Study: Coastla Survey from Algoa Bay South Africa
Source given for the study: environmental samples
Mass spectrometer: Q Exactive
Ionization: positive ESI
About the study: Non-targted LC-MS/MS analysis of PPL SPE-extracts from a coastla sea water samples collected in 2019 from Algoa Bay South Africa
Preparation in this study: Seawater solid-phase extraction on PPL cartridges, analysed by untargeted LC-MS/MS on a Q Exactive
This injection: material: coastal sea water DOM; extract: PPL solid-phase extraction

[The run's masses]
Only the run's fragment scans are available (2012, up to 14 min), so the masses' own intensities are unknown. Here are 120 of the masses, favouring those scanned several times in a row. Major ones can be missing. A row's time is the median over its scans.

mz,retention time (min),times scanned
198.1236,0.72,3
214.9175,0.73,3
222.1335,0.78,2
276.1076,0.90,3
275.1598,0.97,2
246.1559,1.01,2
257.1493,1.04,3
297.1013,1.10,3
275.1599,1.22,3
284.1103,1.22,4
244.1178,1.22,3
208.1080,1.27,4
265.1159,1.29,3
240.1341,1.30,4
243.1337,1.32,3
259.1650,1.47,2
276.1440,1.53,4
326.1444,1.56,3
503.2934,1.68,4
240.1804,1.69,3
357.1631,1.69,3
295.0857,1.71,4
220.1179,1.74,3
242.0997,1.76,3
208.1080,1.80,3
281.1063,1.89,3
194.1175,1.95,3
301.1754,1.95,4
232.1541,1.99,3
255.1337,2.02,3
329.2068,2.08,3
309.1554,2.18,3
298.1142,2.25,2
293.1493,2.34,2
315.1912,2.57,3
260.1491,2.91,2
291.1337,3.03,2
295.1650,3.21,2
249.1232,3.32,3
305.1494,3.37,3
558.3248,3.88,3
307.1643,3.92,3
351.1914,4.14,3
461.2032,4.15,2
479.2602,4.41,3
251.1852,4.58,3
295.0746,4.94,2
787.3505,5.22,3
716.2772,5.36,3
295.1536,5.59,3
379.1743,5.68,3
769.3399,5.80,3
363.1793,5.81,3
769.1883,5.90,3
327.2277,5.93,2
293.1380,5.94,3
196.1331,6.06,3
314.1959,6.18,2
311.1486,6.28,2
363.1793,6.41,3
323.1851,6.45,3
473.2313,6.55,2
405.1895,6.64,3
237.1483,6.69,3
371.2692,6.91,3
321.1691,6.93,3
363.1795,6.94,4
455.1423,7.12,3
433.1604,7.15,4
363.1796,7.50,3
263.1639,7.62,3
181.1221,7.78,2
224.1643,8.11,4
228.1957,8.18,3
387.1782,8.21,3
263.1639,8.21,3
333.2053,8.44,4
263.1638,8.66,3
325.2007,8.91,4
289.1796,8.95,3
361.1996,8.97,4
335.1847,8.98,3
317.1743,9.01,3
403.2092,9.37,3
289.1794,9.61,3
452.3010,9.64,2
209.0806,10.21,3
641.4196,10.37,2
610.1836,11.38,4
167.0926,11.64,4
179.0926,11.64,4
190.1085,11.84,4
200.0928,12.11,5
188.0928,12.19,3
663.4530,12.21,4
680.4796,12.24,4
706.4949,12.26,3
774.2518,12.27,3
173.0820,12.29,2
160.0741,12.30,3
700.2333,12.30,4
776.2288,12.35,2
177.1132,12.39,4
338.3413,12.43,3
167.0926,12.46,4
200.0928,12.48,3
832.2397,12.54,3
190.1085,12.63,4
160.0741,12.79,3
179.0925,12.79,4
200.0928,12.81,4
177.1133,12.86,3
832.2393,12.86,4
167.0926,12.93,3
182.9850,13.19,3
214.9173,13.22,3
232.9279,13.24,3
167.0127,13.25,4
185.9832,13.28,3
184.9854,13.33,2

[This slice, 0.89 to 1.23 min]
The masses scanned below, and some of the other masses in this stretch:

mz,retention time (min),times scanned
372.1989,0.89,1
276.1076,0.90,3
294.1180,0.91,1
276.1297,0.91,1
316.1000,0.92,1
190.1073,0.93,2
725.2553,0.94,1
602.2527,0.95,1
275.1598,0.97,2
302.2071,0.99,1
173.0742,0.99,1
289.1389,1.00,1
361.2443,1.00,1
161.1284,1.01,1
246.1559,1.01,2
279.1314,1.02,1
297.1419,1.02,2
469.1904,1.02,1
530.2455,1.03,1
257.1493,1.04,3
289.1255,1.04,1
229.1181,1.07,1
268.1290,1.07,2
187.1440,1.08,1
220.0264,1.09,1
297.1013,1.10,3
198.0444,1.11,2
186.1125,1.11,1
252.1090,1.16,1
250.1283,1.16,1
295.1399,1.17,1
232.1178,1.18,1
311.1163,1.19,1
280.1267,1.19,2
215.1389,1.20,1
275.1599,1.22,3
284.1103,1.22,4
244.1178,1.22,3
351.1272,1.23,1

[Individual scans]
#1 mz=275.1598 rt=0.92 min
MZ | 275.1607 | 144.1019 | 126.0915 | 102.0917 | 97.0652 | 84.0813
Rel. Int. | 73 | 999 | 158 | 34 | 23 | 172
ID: C12H23N2O5+; most likely C12H22N2O5 as [M+H]+. No structure assigned. Estimated probability 0.96. Likely class: Carboxylic acids and derivatives.
Peaks:
275.1607: precursor
144.1019: C7H14NO2+
126.0915: C7H12NO+
84.0813: C5H10N+

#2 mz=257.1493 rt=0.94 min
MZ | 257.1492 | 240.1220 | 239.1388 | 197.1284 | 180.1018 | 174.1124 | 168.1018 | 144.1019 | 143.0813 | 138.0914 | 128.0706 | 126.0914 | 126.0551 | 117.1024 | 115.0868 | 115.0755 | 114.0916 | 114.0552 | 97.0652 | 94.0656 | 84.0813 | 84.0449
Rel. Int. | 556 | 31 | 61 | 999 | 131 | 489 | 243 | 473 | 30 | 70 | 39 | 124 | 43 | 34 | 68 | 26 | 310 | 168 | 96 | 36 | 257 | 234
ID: Composition C12H21N2O4+; not identified further. Estimated probability 0.98.
Peaks:
257.1492: precursor
239.1388: C12H19N2O3+ (H2O lost)
197.1284: C10H17N2O2+ (C2H4O2 lost)
180.1018: C10H14NO2+ (C2H7NO2 lost)
174.1124: C8H16NO3+ (C4H5NO lost)
168.1018: C9H14NO2+ (C3H7NO2 lost)
144.1019: C7H14NO2+
138.0914: C8H12NO+
126.0914: C7H12NO+
126.0551: C6H8NO2+
115.0868: C5H11N2O+
114.0916: C6H12NO+
114.0552: C5H8NO2+
97.0652: C6H9O+
84.0813: C5H10N+
84.0449: C4H6NO+

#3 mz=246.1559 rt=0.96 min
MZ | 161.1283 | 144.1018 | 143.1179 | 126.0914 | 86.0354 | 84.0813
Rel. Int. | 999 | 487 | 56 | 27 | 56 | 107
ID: C9H20N5O3+; most likely C9H19N5O3 as [M+H]+. No structure assigned. Estimated probability 0.73. Likely class: Carboxylic acids and derivatives.
Peaks:
161.1283: C7H17N2O2+ (C2H3N3O lost)
144.1018: C7H14NO2+
143.1179: C7H15N2O+
84.0813: C5H10N+

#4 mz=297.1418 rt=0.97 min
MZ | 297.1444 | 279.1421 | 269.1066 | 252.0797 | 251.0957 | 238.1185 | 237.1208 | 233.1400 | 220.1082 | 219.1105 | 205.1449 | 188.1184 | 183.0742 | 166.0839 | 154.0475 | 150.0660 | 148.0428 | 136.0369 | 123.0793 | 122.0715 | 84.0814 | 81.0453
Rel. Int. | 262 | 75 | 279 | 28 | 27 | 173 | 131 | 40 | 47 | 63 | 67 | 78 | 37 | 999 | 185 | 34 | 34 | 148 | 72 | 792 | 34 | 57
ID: Elutes with scan 1, and together they fit one molecule, C12H22N2O5, as [M+H]+ there and [M+Na]+ here. So this ion is probably C12H22N2NaO5+.
Peaks:
297.1444: precursor
237.1208: C10H18N2NaO3+ (C2H4O2 lost)
219.1105: C10H16N2NaO2+ (C2H6O3 lost)
205.1449: C10H21O4+ (C2HN2NaO lost)
166.0839: C7H13NNaO2+
154.0475: C5H9NNaO3+
136.0369: C5H7NNaO2+
123.0793: C6H12NaO+
81.0453: C4H5N2+

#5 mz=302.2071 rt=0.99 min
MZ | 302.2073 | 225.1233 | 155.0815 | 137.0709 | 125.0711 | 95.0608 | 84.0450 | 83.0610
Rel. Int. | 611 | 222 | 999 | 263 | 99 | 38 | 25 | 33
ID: [M+NH4]+ of C14H24N2O4, probably Oseltamivir carboxylate, CCC(CC)OC1C=C(C(=O)O)CC(N)C1NC(C)=O. Estimated probability 0.78.
Peaks:
302.2073: precursor
225.1233: C11H17N2O3+
155.0815: C7H11N2O2+
137.0709: C7H9N2O+
125.0711: C6H9N2O+
Candidates for C14H24N2O4 [M+NH4]+, with the chance of each:
Oseltamivir carboxylate, CCC(CC)OC1C=C(C(=O)O)CC(N)C1NC(C)=O (0.78)
other (0.22)

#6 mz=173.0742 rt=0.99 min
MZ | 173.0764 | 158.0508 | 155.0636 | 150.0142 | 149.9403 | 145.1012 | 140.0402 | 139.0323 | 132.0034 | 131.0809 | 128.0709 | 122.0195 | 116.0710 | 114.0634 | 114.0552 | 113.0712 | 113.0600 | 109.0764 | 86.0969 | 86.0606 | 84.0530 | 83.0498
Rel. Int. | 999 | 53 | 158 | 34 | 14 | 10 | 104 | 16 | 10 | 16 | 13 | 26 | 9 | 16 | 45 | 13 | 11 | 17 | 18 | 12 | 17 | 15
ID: Mass differences fit H2O to 155.0636. Candidate ion formulas, none certain: C7H13N2OS+ 0.79. If C7H13N2OS+: assigned product ions: 155.0636 C7H11N2S+, 139.0323 C6H7N2S+, 113.0712 C5H9N2O+, 109.0764 C6H9N2+, 86.0969 C5H12N+, 86.0606 C4H8NO+, 83.0498 C5H7O+. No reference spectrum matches.

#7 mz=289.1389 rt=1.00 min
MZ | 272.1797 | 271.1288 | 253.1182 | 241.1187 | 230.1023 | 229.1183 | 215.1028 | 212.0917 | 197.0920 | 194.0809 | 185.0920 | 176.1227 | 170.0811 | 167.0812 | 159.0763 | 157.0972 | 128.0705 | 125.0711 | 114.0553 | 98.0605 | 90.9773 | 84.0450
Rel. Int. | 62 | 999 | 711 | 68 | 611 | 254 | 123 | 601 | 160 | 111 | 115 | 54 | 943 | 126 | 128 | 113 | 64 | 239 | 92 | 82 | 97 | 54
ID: Composition C12H21N2O6+; not identified further. Estimated probability 1.00.
Peaks:
271.1288: C12H19N2O5+ (H2O lost)
253.1182: C12H17N2O4+ (2 H2O lost)
241.1187: C11H17N2O4+ (CH4O2 lost)
230.1023: C10H16NO5+ (C2H5NO lost)
229.1183: C10H17N2O4+ (C2H4O2 lost)
215.1028: C9H15N2O4+ (C3H6O2 lost)
212.0917: C10H14NO4+ (C2H7NO2 lost)
197.0920: C9H13N2O3+ (C3H8O3 lost)
194.0809: C10H12NO3+
185.0920: C8H13N2O3+
170.0811: C8H12NO3+
167.0812: C8H11N2O2+
159.0763: C6H11N2O3+
157.0972: C7H13N2O2+
128.0705: C6H10NO2+
125.0711: C6H9N2O+
114.0553: C5H8NO2+
98.0605: C5H8NO+
84.0450: C4H6NO+

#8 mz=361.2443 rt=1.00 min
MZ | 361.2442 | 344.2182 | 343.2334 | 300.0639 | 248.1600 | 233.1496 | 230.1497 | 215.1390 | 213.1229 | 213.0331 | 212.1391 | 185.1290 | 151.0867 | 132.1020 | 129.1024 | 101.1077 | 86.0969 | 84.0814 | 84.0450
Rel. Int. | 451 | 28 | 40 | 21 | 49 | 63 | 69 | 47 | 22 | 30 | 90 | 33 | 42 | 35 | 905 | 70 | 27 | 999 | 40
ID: C16H33N4O5+; most likely C16H32N4O5 as [M+H]+. No structure assigned. Estimated probability 0.96.
Peaks:
361.2442: precursor
248.1600: C10H22N3O4+
233.1496: C10H21N2O4+
230.1497: C10H20N3O3+
215.1390: C10H19N2O3+
212.1391: C10H18N3O2+
151.0867: C8H11N2O+
129.1024: C6H13N2O+
101.1077: C5H13N2+
84.0814: C5H10N+
84.0450: C4H6NO+
Candidates for C16H32N4O5 [M+H]+, with the chance of each:
Thr-Lys-Leu, CC(C)CC(NC(=O)C(CCCCN)NC(=O)C(N)C(C)O)C(=O)O (0.27)
Thr-Lys-Ile, CCC(C)C(NC(=O)C(CCCCN)NC(=O)C(N)C(C)O)C(=O)O (0.05)
other (0.68)

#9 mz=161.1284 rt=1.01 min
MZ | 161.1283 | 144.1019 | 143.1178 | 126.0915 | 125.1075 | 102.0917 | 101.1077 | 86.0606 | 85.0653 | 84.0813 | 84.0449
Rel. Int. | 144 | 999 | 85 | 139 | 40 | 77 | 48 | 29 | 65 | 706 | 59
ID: Composition C7H17N2O2+; not identified further. Estimated probability 0.99.
Peaks:
161.1283: precursor
144.1019: C7H14NO2+ (NH3 lost)
143.1178: C7H15N2O+ (H2O lost)
126.0915: C7H12NO+ (H2O + NH3 lost)
125.1075: C7H13N2+ (2 H2O lost)
102.0917: C5H12NO+ (C2H5NO lost)
101.1077: C5H13N2+ (C2H4O2 lost)
85.0653: C5H9O+ (C2H8N2O lost)
84.0813: C5H10N+ (C2H7NO2 lost)
84.0449: C4H6NO+

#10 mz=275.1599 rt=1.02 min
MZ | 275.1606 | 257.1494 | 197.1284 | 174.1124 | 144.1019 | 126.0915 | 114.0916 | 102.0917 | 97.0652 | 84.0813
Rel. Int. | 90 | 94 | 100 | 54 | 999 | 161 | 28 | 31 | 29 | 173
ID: C12H23N2O5+; most likely C12H22N2O5 as [M+H]+. No structure assigned. Estimated probability 0.96. Likely class: Carboxylic acids and derivatives.
Peaks:
275.1606: precursor
257.1494: C12H21N2O4+ (H2O lost)
197.1284: C10H17N2O2+ (C2H6O3 lost)
174.1124: C8H16NO3+
144.1019: C7H14NO2+
126.0915: C7H12NO+
84.0813: C5H10N+

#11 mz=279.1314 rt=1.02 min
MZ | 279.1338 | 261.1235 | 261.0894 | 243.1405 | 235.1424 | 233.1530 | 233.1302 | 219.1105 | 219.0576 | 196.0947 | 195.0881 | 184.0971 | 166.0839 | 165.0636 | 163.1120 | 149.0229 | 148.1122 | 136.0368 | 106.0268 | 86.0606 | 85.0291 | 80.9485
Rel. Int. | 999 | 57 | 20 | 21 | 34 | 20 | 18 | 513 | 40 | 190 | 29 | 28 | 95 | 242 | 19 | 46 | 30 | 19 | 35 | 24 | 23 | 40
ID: C12H20N2NaO4+; most likely C12H20N2O4 as [M+Na]+. No structure assigned. Estimated probability 0.97.
Peaks:
279.1338: precursor
235.1424: C11H20N2NaO2+ (CO2 lost)
219.1105: C10H16N2NaO2+ (C2H4O2 lost)
196.0947: C8H15NNaO3+ (C4H5NO lost)
184.0971: C9H14NO3+ (C3H6NNaO lost)
166.0839: C7H13NNaO2+
165.0636: C6H10N2NaO2+
149.0229: C8H5O3+
148.1122: C10H14N+
106.0268: C4H5NNaO+
86.0606: C4H8NO+
85.0291: C4H5O2+

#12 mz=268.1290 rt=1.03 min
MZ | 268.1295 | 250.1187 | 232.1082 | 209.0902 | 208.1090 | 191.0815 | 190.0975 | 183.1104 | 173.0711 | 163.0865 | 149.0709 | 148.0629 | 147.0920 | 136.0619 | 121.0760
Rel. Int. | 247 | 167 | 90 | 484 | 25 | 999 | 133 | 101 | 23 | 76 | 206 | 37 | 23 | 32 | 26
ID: Ion formula probably C12H18N3O4+. Estimated probability 0.81.
Peaks:
268.1295: precursor
250.1187: C12H16N3O3+ (H2O lost)
232.1082: C12H14N3O2+ (2 H2O lost)
191.0815: C10H11N2O2+ (C2H7NO2 lost)
190.0975: C10H12N3O+ (C2H6O3 lost)
163.0865: C9H11N2O+
149.0709: C8H9N2O+

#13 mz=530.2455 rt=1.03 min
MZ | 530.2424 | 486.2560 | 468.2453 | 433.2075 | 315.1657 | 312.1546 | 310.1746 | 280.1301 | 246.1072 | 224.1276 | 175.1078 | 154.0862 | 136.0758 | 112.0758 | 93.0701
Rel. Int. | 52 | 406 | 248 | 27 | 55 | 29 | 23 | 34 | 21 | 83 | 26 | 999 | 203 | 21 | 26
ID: Mass differences fit CO2 to 486.2560. By mass alone: 154.0862 C8H12NO2+, 136.0758 C8H10NO+. Possible markers: 136.0758 (tyrosine immonium). No confident formula. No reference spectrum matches.

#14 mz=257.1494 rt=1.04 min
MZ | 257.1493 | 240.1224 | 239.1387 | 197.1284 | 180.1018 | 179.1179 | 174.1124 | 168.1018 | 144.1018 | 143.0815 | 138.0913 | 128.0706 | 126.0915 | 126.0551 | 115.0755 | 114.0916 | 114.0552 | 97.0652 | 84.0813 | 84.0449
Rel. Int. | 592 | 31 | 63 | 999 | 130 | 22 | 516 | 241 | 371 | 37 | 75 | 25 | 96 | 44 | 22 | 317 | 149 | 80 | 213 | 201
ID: Appears at about the same time as scan 11, and the two masses fit one molecule, C12H20N2O4, as [M+Na]+ there and [M+H]+ here. That would make the ion C12H21N2O4+.
Peaks:
257.1493: precursor
239.1387: C12H19N2O3+ (H2O lost)
197.1284: C10H17N2O2+ (C2H4O2 lost)
180.1018: C10H14NO2+ (C2H7NO2 lost)
174.1124: C8H16NO3+ (C4H5NO lost)
168.1018: C9H14NO2+ (C3H7NO2 lost)
144.1018: C7H14NO2+
138.0913: C8H12NO+
126.0915: C7H12NO+
126.0551: C6H8NO2+
114.0916: C6H12NO+
114.0552: C5H8NO2+
97.0652: C6H9O+
84.0813: C5H10N+
84.0449: C4H6NO+

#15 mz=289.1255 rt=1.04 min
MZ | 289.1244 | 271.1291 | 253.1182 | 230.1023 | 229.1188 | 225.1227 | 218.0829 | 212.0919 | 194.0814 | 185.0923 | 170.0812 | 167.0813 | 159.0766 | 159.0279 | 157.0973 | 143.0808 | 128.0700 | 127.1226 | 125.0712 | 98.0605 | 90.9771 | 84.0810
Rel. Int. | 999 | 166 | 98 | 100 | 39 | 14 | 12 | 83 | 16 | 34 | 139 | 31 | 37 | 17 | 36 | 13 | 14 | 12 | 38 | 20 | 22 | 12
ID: By mass alone: 170.0812 C8H12NO3+, 159.0766 C6H11N2O3+, 157.0973 C7H13N2O2+, 125.0712 C6H9N2O+, 84.0810 C5H10N+. No confident formula. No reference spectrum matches.

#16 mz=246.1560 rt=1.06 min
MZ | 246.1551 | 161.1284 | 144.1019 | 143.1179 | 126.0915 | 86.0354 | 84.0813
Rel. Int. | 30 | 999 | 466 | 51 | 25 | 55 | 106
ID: C9H20N5O3+; most likely C9H19N5O3 as [M+H]+. No structure assigned. Estimated probability 0.73. Likely class: Carboxylic acids and derivatives.
Peaks:
246.1551: precursor
161.1284: C7H17N2O2+ (C2H3N3O lost)
144.1019: C7H14NO2+
143.1179: C7H15N2O+
84.0813: C5H10N+

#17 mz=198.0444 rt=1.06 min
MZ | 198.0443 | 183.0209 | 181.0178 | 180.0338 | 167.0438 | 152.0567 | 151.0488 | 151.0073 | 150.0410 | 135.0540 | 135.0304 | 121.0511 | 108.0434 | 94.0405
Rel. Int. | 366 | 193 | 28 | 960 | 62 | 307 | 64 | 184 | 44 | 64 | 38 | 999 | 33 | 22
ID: C6H8N5OS+; most likely C6H7N5OS as [M+H]+. No structure assigned. Estimated probability 0.97. Likely class: Imidazopyrimidines.
Peaks:
198.0443: precursor
183.0209: C5H5N5OS+•
180.0338: C6H6N5S+ (H2O lost)
152.0567: C5H6N5O+ (CH2S lost)
151.0073: C5H3N4S+ (CH5NO lost)
150.0410: C5H4N5O+ (CH4S lost)
121.0511: C5H5N4+ (CH3NOS lost)
Candidates for C6H7N5OS [M+H]+, with the chance of each:
2-methylsulfinyl-7H-purin-6-amine, CS(=O)c1nc(N)c2[nH]cnc2n1 (0.09)
C[S+]([O-])c1nc(N)nc2[nH]cnc12 (in silico) (0.03)
other (0.88)

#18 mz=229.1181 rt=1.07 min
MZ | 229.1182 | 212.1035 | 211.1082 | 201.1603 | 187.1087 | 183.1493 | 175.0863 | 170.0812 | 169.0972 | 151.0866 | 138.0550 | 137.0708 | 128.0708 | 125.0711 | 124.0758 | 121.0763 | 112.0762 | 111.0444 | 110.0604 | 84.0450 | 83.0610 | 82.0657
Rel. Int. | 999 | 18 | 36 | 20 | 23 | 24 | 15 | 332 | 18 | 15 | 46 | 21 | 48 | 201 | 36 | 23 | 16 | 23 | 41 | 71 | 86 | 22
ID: Composition C10H17N2O4+; not identified further. Estimated probability 0.98.
Peaks:
229.1182: precursor
211.1082: C10H15N2O3+ (H2O lost)
187.1087: C8H15N2O3+ (C2H2O lost)
175.0863: C10H11N2O+ (3 H2O lost)
170.0812: C8H12NO3+ (C2H5NO lost)
169.0972: C8H13N2O2+ (C2H4O2 lost)
151.0866: C8H11N2O+ (C2H6O3 lost)
138.0550: C7H8NO2+ (C3H9NO2 lost)
137.0708: C7H9N2O+ (C3H8O3 lost)
128.0708: C6H10NO2+
125.0711: C6H9N2O+
124.0758: C7H10NO+
121.0763: C7H9N2+
112.0762: C6H10NO+
111.0444: C6H7O2+
110.0604: C6H8NO+
84.0450: C4H6NO+
83.0610: C4H7N2+
82.0657: C5H8N+

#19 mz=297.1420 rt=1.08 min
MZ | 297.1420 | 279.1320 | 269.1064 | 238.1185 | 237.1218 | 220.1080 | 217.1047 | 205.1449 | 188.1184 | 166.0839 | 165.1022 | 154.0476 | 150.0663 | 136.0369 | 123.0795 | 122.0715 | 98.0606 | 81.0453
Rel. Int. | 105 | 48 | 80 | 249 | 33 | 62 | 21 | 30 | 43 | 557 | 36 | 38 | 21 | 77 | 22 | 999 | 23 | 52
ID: Comes out with scan 1, and the two masses fit one molecule, C12H22N2O5, as [M+H]+ there and [M+Na]+ here. That would make the ion C12H22N2NaO5+.

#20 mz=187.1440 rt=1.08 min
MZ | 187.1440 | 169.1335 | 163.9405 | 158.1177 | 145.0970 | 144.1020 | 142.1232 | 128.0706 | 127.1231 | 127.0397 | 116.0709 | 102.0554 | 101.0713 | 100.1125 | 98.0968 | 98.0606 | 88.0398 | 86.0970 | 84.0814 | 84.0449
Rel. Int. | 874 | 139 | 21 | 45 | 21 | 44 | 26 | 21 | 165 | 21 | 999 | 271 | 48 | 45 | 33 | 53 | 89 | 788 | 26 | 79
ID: C9H19N2O2+; most likely C9H18N2O2 as [M+H]+. No structure assigned. Estimated probability 0.84.
Peaks:
187.1440: precursor
169.1335: C9H17N2O+ (H2O lost)
158.1177: C8H16NO2+ (CH3N lost)
144.1020: C7H14NO2+ (C2H5N lost)
127.1231: C7H15N2+ (C2H4O2 lost)
116.0709: C5H10NO2+ (C4H9N lost)
102.0554: C4H8NO2+ (C5H11N lost)
101.0713: C4H9N2O+ (C5H10O lost)
100.1125: C6H14N+ (C3H5NO2 lost)
98.0606: C5H8NO+ (C4H11NO lost)
88.0398: C3H6NO2+ (C6H13N lost)
86.0970: C5H12N+
84.0449: C4H6NO+
Candidates for C9H18N2O2 [M+H]+, with the chance of each:
CC(=O)CCC(=O)NCCCCN (in silico) (0.13)
CC(=O)CC(=O)NCCCCCN (in silico) (0.03)
other (0.84)

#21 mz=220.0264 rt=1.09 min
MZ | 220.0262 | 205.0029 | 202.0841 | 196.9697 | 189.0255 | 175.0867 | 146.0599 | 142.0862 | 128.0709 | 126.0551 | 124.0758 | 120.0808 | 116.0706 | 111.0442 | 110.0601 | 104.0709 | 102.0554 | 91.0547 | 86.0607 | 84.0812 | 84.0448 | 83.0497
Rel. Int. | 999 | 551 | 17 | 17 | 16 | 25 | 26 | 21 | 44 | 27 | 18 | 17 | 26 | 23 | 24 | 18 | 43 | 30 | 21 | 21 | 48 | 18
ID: Appears at about the same time as scan 17, and together they fit one molecule, C6H7N5OS, as [M+H]+ there and [M+Na]+ here. So this ion is probably C6H7N5NaOS+.
Peaks:
220.0262: precursor
205.0029: C5H4N5NaOS+•
84.0448: C4H6NO+

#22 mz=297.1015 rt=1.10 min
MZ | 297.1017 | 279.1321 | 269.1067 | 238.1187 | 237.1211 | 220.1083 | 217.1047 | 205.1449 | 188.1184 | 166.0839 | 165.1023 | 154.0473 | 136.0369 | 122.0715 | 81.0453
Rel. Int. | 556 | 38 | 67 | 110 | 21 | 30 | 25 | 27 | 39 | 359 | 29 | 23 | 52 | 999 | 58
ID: Ion formula probably C12H17N4O3S+. Estimated probability 0.78.
Peaks:
297.1017: precursor
269.1067: C11H17N4O2S+ (CO lost)
238.1187: C11H16N3O3+ (CHNS lost)
122.0715: C6H8N3+
81.0453: C4H5N2+

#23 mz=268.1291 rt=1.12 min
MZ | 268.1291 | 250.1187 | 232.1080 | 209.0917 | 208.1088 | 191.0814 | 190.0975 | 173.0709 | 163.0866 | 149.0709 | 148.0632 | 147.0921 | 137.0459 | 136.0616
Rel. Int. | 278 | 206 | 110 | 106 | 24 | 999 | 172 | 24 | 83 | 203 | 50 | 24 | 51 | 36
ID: Ion formula probably C12H18N3O4+. Estimated probability 0.81.
Peaks:
268.1291: precursor
250.1187: C12H16N3O3+ (H2O lost)
232.1080: C12H14N3O2+ (2 H2O lost)
209.0917: C10H13N2O3+ (C2H5NO lost)
191.0814: C10H11N2O2+ (C2H7NO2 lost)
190.0975: C10H12N3O+ (C2H6O3 lost)
163.0866: C9H11N2O+
149.0709: C8H9N2O+

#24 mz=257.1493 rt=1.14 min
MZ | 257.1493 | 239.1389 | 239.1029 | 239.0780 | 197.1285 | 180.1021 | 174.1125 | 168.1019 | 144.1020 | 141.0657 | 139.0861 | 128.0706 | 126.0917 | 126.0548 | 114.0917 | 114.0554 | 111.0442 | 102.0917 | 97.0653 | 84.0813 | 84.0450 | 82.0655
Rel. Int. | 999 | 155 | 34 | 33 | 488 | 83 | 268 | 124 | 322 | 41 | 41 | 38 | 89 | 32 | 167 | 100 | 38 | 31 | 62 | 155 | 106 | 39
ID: Comes out with scan 11, and together they fit one molecule, C12H20N2O4, as [M+Na]+ there and [M+H]+ here. The ion is then C12H21N2O4+.
Peaks:
257.1493: precursor
239.1389: C12H19N2O3+ (H2O lost)
197.1285: C10H17N2O2+ (C2H4O2 lost)
180.1021: C10H14NO2+ (C2H7NO2 lost)
174.1125: C8H16NO3+ (C4H5NO lost)
168.1019: C9H14NO2+ (C3H7NO2 lost)
144.1020: C7H14NO2+
141.0657: C6H9N2O2+
139.0861: C7H11N2O+
128.0706: C6H10NO2+
126.0917: C7H12NO+
126.0548: C6H8NO2+
114.0917: C6H12NO+
114.0554: C5H8NO2+
111.0442: C6H7O2+
102.0917: C5H12NO+
97.0653: C6H9O+
84.0813: C5H10N+
84.0450: C4H6NO+
82.0655: C5H8N+

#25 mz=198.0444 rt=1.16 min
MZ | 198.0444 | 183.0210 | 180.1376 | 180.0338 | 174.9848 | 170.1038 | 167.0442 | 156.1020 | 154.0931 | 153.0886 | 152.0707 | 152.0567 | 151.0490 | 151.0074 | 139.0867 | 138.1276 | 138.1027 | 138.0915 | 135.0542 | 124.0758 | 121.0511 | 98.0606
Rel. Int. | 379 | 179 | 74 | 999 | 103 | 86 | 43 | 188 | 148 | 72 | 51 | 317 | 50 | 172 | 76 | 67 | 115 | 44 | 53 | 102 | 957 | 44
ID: C6H8N5OS+; most likely C6H7N5OS as [M+H]+. No structure assigned. Estimated probability 0.92.
Peaks:
198.0444: precursor
183.0210: C5H5N5OS+•
180.0338: C6H6N5S+ (H2O lost)
152.0567: C5H6N5O+ (CH2S lost)
151.0074: C5H3N4S+ (CH5NO lost)
121.0511: C5H5N4+ (CH3NOS lost)
Candidates for C6H7N5OS [M+H]+, with the chance of each:
2-methylsulfinyl-7H-purin-6-amine, CS(=O)c1nc(N)c2[nH]cnc2n1 (0.09)
C[S+]([O-])c1nc(N)nc2[nH]cnc12 (in silico) (0.03)
other (0.88)

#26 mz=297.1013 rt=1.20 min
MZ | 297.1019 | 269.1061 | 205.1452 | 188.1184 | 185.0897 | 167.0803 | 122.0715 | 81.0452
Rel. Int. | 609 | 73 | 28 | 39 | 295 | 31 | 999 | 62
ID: Ion formula probably C12H17N4O3S+. Estimated probability 0.78.
Peaks:
297.1019: precursor
122.0715: C6H8N3+
81.0452: C4H5N2+

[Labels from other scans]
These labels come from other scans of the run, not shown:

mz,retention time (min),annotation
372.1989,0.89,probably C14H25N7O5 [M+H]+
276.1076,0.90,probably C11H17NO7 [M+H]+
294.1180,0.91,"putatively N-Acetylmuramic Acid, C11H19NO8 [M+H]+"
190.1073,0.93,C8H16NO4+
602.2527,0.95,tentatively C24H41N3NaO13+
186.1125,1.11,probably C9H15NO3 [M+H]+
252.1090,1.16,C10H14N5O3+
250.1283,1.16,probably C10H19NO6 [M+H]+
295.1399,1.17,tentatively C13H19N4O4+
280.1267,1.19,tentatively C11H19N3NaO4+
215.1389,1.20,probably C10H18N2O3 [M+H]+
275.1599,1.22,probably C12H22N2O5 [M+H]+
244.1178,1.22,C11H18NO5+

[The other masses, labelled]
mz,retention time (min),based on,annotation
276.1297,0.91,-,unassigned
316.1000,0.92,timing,probably [M+Na]+ of the molecule that gives 294.1180 (putatively N-Acetylmuramic Acid)
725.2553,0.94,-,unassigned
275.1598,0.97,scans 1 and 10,probably C12H22N2O5 [M+H]+
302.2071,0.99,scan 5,"likely Oseltamivir carboxylate, C14H24N2O4 [M+NH4]+"
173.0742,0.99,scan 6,unassigned
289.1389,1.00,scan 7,C12H21N2O6+
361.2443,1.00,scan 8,probably C16H32N4O5 [M+H]+
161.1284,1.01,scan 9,C7H17N2O2+
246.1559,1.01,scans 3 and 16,probably C9H19N5O3 [M+H]+
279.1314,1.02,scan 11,probably C12H20N2O4 [M+Na]+
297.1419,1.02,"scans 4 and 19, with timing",probably [M+Na]+ of the molecule that gives 275.1598 (C12H22N2O5)
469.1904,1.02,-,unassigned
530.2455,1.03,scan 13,unassigned
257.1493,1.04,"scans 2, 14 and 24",C12H21N2O4+
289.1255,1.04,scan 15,unassigned
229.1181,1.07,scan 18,C10H17N2O4+
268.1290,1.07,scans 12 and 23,tentatively C12H18N3O4+
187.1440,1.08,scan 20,probably C9H18N2O2 [M+H]+
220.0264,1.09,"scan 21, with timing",probably [M+Na]+ of the molecule that gives 198.0444 (C6H7N5OS)
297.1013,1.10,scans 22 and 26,tentatively C12H17N4O3S+
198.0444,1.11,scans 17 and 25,probably C6H7N5OS [M+H]+
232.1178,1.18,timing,probably [M+H-H2O]+ of the molecule that gives 250.1283 (C10H19NO6)
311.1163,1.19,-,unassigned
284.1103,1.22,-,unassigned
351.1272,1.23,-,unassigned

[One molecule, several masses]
- At 0.91 min, 2 masses probably come from one molecule, putatively N-Acetylmuramic Acid (C11H19NO8): 294.1180 [M+H]+ and 316.1000 [M+Na]+.
- At 0.97 min, 2 masses probably come from one molecule, C12H22N2O5: 275.1598 [M+H]+ and 297.1419 [M+Na]+.
- At 1.11 min, 2 masses probably come from one molecule, C6H7N5OS: 198.0444 [M+H]+ and 220.0264 [M+Na]+.
- At 1.16 min, 2 masses probably come from one molecule, C10H19NO6: 250.1283 [M+H]+ and 232.1178 [M+H-H2O]+.